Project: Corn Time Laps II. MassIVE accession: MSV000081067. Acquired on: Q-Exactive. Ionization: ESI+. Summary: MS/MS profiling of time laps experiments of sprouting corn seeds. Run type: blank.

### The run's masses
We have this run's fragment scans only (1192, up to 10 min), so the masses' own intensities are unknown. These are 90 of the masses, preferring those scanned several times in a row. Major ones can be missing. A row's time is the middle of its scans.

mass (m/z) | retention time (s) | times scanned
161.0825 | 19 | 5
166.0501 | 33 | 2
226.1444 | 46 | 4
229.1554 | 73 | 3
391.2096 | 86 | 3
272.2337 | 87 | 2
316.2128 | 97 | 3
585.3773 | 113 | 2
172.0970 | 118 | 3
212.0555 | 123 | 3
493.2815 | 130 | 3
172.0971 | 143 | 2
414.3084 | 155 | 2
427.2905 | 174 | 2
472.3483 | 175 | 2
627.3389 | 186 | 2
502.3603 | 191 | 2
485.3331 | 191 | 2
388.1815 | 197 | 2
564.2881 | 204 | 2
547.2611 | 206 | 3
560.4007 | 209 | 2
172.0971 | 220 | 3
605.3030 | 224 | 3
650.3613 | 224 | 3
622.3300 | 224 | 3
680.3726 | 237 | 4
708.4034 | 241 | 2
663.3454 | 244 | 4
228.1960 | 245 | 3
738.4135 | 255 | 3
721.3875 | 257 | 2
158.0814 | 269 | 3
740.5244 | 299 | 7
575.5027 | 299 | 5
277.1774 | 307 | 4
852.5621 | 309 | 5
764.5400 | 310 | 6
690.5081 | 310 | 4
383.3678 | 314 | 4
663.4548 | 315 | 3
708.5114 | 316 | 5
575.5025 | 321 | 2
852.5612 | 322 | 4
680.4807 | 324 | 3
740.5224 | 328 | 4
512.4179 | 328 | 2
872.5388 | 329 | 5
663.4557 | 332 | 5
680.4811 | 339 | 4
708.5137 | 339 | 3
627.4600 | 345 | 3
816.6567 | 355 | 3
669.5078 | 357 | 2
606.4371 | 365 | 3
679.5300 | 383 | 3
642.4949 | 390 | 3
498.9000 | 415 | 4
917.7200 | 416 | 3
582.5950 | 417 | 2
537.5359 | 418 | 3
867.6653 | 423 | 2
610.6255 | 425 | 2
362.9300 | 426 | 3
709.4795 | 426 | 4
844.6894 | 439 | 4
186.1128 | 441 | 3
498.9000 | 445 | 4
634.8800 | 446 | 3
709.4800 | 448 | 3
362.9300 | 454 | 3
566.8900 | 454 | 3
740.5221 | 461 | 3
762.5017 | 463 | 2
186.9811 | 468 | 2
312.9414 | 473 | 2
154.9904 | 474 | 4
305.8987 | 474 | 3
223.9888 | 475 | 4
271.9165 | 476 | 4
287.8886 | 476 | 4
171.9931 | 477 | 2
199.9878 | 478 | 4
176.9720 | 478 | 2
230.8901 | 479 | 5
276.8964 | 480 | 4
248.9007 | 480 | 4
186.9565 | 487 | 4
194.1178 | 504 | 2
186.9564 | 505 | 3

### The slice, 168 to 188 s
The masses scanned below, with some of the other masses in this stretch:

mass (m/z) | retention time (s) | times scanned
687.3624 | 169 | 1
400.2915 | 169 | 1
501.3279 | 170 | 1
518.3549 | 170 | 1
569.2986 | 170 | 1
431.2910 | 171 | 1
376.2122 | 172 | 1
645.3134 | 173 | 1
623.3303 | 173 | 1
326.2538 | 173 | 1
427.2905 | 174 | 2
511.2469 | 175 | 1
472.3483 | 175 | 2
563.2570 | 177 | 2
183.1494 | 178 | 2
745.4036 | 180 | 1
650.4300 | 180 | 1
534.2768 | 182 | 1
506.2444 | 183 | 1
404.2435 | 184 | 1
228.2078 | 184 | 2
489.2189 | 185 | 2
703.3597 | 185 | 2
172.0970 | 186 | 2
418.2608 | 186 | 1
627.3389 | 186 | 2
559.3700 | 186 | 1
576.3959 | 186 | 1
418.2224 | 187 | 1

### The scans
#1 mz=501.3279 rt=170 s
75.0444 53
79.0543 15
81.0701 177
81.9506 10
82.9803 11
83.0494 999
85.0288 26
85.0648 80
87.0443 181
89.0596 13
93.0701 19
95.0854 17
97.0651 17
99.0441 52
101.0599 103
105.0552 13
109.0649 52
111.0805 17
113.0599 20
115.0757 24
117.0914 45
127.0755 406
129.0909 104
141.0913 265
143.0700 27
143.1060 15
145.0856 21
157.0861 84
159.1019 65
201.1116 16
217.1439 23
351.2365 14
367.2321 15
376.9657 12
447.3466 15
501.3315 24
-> Tentative composition C23H49O11+. This ion alone may not settle the call.
Annotated peaks:
m/z 75.0444 C3H7O2+
m/z 81.0701 C6H9+
m/z 83.0494 C5H7O+
m/z 85.0648 C5H9O+
m/z 87.0443 C4H7O2+
m/z 99.0441 C5H7O2+
m/z 101.0599 C5H9O2+
m/z 109.0649 C7H9O+
m/z 117.0914 C6H13O2+
m/z 127.0755 C7H11O2+
m/z 129.0909 C7H13O2+
m/z 141.0913 C8H13O2+
m/z 157.0861 C8H13O3+
m/z 159.1019 C8H15O3+
m/z 501.3315 C23H49O11+ precursor

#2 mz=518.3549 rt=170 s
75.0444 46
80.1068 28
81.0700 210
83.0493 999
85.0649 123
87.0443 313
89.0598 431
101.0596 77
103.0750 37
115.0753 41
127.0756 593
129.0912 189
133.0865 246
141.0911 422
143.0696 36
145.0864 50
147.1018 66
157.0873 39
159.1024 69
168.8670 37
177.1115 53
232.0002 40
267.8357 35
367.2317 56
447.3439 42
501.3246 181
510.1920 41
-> C23H52NO11+; most likely C23H48O11 as [M+NH4]+. No structure assigned.
Annotated peaks:
m/z 75.0444 C3H7O2+
m/z 81.0700 C6H9+
m/z 83.0493 C5H7O+
m/z 85.0649 C5H9O+
m/z 87.0443 C4H7O2+
m/z 89.0598 C4H9O2+
m/z 101.0596 C5H9O2+
m/z 115.0753 C6H11O2+
m/z 127.0756 C7H11O2+
m/z 129.0912 C7H13O2+
m/z 133.0865 C6H13O3+
m/z 141.0911 C8H13O2+
m/z 145.0864 C7H13O3+
m/z 147.1018 C7H15O3+
m/z 159.1024 C8H15O3+
m/z 177.1115 C8H17O4+
m/z 501.3246 C23H49O11+

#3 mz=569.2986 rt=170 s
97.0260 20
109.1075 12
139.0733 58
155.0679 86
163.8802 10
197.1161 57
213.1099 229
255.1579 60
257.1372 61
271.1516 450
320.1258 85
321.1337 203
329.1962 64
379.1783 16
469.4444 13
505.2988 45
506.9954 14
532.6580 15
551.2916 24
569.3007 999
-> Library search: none. Formula candidates: C33H42N2NaO5+ 0.11.

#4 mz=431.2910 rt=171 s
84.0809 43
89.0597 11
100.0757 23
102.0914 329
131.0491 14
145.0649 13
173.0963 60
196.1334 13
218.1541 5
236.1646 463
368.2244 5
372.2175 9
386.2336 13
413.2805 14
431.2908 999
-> [M+H]+ of C25H38N2O4; best candidate, uncertain: CN(C)CC(O)COc1ccc(C(C)(C)c2ccc(OCC(O)CN(C)C)cc2)cc1.
Annotated peaks:
m/z 84.0809 C5H10N+
m/z 100.0757 C5H10NO+
m/z 102.0914 C5H12NO+
m/z 173.0963 C12H13O+
m/z 236.1646 C14H22NO2+
m/z 431.2908 C25H39N2O4+ precursor
Ranked candidates for C25H38N2O4 [M+H]+:
CN(C)CC(O)COc1ccc(C(C)(C)c2ccc(OCC(O)CN(C)C)cc2)cc1, p=0.63
none of these, p=0.37

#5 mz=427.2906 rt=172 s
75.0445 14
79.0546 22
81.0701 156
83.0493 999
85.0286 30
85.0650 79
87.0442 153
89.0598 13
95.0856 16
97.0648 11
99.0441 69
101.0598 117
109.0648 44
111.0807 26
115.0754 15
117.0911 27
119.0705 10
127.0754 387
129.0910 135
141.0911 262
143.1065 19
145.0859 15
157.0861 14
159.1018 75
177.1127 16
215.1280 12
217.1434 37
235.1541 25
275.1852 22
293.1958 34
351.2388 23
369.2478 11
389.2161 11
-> C20H43O9+; most likely C20H42O9 as [M+H]+. No structure assigned.
Annotated peaks:
m/z 81.0701 C6H9+
m/z 83.0493 C5H7O+
m/z 85.0650 C5H9O+
m/z 87.0442 C4H7O2+
m/z 99.0441 C5H7O2+
m/z 101.0598 C5H9O2+
m/z 109.0648 C7H9O+
m/z 127.0754 C7H11O2+
m/z 129.0910 C7H13O2+
m/z 141.0911 C8H13O2+
m/z 159.1018 C8H15O3+
Ranked candidates for C20H42O9 [M+H]+:
CC(O)COCC(COCC(C)O)(COCC(C)O)COCC(C)OCC(C)O, p=0.44
CC(O)COCC(CO)(COCC(C)OCC(C)O)COCC(C)OCC(C)O, p=0.18
none of these, p=0.38

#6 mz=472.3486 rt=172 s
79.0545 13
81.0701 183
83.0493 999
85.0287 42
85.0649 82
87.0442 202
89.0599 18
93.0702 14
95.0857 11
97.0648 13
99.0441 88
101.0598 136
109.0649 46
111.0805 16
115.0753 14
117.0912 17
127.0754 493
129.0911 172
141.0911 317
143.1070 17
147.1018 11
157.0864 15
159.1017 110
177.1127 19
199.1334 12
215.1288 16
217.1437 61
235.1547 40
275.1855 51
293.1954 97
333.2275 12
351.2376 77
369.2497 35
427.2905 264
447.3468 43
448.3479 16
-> Tentative composition C22H50NO9+.
Annotated peaks:
m/z 81.0701 C6H9+
m/z 83.0493 C5H7O+
m/z 85.0287 C4H5O2+
m/z 85.0649 C5H9O+
m/z 87.0442 C4H7O2+
m/z 99.0441 C5H7O2+
m/z 101.0598 C5H9O2+
m/z 109.0649 C7H9O+
m/z 127.0754 C7H11O2+
m/z 129.0911 C7H13O2+
m/z 141.0911 C8H13O2+
m/z 159.1017 C8H15O3+
m/z 217.1437 C11H21O4+
m/z 427.2905 C20H43O9+

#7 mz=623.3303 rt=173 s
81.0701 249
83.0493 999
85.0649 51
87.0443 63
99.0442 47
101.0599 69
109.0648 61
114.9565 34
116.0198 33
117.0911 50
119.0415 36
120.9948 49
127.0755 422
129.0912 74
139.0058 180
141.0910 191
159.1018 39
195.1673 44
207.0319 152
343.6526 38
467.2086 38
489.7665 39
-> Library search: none. No formula scored well. Low-mass fragments fit 87.0443 C4H7O2+, 81.0701 C6H9+.

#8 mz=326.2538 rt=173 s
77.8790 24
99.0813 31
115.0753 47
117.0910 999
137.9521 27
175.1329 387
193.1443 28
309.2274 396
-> Tentatively PPG (5), CC(O)COC(C)COC(C)COC(C)COC(C)CO or a related isomer (C15H32O6, [M+NH4]+).
Annotated peaks:
m/z 115.0753 C6H11O2+
m/z 117.0910 C6H13O2+
m/z 175.1329 C9H19O3+
m/z 309.2274 C15H33O6+
Ranked candidates for C15H32O6 [M+NH4]+:
PPG (5), CC(O)COC(C)COC(C)COC(C)COC(C)CO, p=0.33
OCCCOCCCOCCCOCCCOCCCO, p=0.22
CC(O)COCC(C)OCC(C)OCC(C)OCC(C)O (in silico), p=0.06
CC(O)COC(C)COCC(C)OCC(C)OCC(C)O, p=0.04
CC(O)COCC(C)OC(C)COCC(C)OC(C)CO, p=0.03
none of these, p=0.32

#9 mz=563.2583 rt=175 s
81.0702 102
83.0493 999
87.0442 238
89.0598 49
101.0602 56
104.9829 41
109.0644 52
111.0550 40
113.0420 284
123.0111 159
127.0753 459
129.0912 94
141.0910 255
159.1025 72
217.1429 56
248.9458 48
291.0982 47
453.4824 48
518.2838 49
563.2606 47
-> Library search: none. No formula scored well. Low-mass fragments fit 159.1025 C8H15O3+, 101.0602 C5H9O2+, 87.0442 C4H7O2+, 81.0702 C6H9+.

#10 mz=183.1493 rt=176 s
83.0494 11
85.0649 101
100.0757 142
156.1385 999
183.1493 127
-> C10H19N2O+; most likely C10H18N2O as [M+H]+. No structure assigned.
Annotated peaks:
m/z 85.0649 C5H9O+
m/z 100.0757 C5H10NO+
m/z 156.1385 C9H18NO+
m/z 183.1493 C10H19N2O+ precursor

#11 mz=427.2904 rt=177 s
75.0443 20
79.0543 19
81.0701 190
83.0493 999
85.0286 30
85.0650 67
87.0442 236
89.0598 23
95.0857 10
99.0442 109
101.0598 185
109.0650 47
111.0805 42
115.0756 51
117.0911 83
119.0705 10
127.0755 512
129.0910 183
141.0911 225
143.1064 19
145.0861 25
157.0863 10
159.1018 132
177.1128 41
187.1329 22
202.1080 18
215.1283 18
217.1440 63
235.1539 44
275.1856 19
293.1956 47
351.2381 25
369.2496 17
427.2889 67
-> C20H43O9+; most likely C20H42O9 as [M+H]+. No structure assigned.
Annotated peaks:
m/z 81.0701 C6H9+
m/z 83.0493 C5H7O+
m/z 85.0650 C5H9O+
m/z 87.0442 C4H7O2+
m/z 99.0442 C5H7O2+
m/z 101.0598 C5H9O2+
m/z 109.0650 C7H9O+
m/z 111.0805 C7H11O+
m/z 115.0756 C6H11O2+
m/z 117.0911 C6H13O2+
m/z 127.0755 C7H11O2+
m/z 129.0910 C7H13O2+
m/z 141.0911 C8H13O2+
m/z 159.1018 C8H15O3+
m/z 177.1128 C8H17O4+
m/z 217.1440 C11H21O4+
m/z 235.1539 C11H23O5+
m/z 293.1956 C14H29O6+
m/z 427.2889 C20H43O9+ precursor
Ranked candidates for C20H42O9 [M+H]+:
CC(O)COCC(COCC(C)O)(COCC(C)O)COCC(C)OCC(C)O, p=0.44
CC(O)COCC(CO)(COCC(C)OCC(C)O)COCC(C)OCC(C)O, p=0.18
none of these, p=0.38

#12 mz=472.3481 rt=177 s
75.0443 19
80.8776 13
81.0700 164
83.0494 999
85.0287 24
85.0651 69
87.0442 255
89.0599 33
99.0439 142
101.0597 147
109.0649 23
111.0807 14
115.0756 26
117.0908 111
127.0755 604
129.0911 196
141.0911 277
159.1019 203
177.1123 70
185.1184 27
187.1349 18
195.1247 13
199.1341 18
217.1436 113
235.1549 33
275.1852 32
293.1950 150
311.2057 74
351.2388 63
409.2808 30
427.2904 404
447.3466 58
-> Tentative composition C22H50NO9+.
Annotated peaks:
m/z 81.0700 C6H9+
m/z 83.0494 C5H7O+
m/z 85.0651 C5H9O+
m/z 87.0442 C4H7O2+
m/z 99.0439 C5H7O2+
m/z 101.0597 C5H9O2+
m/z 117.0908 C6H13O2+
m/z 127.0755 C7H11O2+
m/z 129.0911 C7H13O2+
m/z 141.0911 C8H13O2+
m/z 159.1019 C8H15O3+
m/z 177.1123 C8H17O4+
m/z 217.1436 C11H21O4+
m/z 311.2057 C14H31O7+
m/z 427.2904 C20H43O9+

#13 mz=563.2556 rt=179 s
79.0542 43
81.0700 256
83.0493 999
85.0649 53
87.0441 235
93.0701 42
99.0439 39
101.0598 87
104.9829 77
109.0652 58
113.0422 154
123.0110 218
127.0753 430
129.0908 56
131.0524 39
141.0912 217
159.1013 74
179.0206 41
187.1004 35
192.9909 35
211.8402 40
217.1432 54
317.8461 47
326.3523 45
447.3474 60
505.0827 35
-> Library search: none. No formula scored well. Low-mass fragments fit 109.0652 C7H9O+, 87.0441 C4H7O2+, 81.0700 C6H9+.

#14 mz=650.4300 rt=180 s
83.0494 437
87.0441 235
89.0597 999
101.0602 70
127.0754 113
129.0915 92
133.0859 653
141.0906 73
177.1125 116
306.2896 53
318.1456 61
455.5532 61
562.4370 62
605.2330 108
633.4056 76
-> C29H64NO14+; most likely C29H60O14 as [M+NH4]+. No structure assigned. Class: Organooxygen compounds.
Annotated peaks:
m/z 83.0494 C5H7O+
m/z 87.0441 C4H7O2+
m/z 89.0597 C4H9O2+
m/z 101.0602 C5H9O2+
m/z 127.0754 C7H11O2+
m/z 129.0915 C7H13O2+
m/z 133.0859 C6H13O3+
m/z 141.0906 C8H13O2+
m/z 177.1125 C8H17O4+
m/z 633.4056 C29H61O14+

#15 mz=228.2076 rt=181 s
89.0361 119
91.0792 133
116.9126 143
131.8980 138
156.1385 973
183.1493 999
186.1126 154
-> Tentative composition C12H26N3O+. This scan alone may not settle the call.
Annotated peaks:
m/z 156.1385 C9H18NO+
m/z 183.1493 C10H19N2O+

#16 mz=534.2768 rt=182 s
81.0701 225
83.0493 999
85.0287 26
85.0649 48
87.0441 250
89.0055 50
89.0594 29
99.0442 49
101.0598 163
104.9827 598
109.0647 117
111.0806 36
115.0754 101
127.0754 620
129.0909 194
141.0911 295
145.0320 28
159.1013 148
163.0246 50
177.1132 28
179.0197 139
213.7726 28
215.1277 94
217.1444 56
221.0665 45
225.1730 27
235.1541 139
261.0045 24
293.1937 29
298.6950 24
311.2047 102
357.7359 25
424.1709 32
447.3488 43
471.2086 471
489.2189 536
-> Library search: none. Formula candidates: C21H44NO14+ 0.12. Mass differences fit C2H7N to 489.2189. Low-mass fragments fit 87.0441 C4H7O2+, 81.0701 C6H9+.

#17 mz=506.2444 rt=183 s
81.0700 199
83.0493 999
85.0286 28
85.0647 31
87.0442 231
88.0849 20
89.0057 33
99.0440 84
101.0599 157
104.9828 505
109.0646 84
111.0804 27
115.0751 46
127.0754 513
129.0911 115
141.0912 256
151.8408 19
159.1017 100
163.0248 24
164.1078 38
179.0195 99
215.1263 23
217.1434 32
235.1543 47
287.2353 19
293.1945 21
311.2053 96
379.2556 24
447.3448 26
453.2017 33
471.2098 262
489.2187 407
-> Tentative composition C20H44NO9S2+.
Annotated peaks:
m/z 81.0700 C6H9+
m/z 83.0493 C5H7O+
m/z 87.0442 C4H7O2+
m/z 99.0440 C5H7O2+
m/z 101.0599 C5H9O2+
m/z 109.0646 C7H9O+
m/z 115.0751 C6H11O2+
m/z 127.0754 C7H11O2+
m/z 129.0911 C7H13O2+
m/z 141.0912 C8H13O2+
m/z 159.1017 C8H15O3+
m/z 471.2098 C20H39O8S2+
m/z 489.2187 C20H41O9S2+

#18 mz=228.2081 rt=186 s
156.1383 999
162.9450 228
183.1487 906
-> Tentative composition C12H26N3O+. This scan alone may not settle the call.
Annotated peaks:
m/z 156.1383 C9H18NO+
m/z 183.1487 C10H19N2O+

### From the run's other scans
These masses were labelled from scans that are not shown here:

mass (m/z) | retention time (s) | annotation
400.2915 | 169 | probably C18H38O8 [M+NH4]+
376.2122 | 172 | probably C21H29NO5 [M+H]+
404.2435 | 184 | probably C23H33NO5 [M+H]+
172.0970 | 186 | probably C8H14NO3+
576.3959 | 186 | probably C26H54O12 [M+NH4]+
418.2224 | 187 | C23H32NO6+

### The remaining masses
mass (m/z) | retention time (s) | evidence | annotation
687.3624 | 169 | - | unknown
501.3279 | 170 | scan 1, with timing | probably [M+H]+ of the molecule that gives 518.3549 (C23H48O11)
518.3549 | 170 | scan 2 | probably C23H48O11 [M+NH4]+
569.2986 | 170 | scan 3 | unknown
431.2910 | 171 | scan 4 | tentatively CN(C)CC(O)COc1ccc(C(C)(C)c2ccc(OCC(O)CN(C)C)cc2)cc1, C25H38N2O4 [M+H]+, usually a lab contaminant
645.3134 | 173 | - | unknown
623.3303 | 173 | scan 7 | unknown
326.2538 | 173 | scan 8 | tentatively PPG (5) or an isomer, C15H32O6 [M+NH4]+, usually a lab contaminant
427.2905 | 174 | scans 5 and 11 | probably C20H42O9 [M+H]+
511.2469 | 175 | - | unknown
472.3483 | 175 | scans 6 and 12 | tentatively C22H50NO9+
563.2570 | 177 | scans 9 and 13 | unknown
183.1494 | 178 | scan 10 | probably C10H18N2O [M+H]+
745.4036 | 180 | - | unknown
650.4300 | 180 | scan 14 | probably C29H60O14 [M+NH4]+
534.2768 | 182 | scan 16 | unknown
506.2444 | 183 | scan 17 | tentatively C20H44NO9S2+
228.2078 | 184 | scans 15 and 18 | tentatively C12H26N3O+
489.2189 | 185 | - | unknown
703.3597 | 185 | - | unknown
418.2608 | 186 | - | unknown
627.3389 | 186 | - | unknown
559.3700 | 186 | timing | probably [M+H]+ of the molecule that gives 576.3959 (C26H54O12)

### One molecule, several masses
- At 170 s, 2 masses probably come from one molecule, C23H48O11: 518.3549 [M+NH4]+ and 501.3279 [M+H]+.
- At 186 s, 2 masses probably come from one molecule, C26H54O12: 576.3959 [M+NH4]+ and 559.3700 [M+H]+.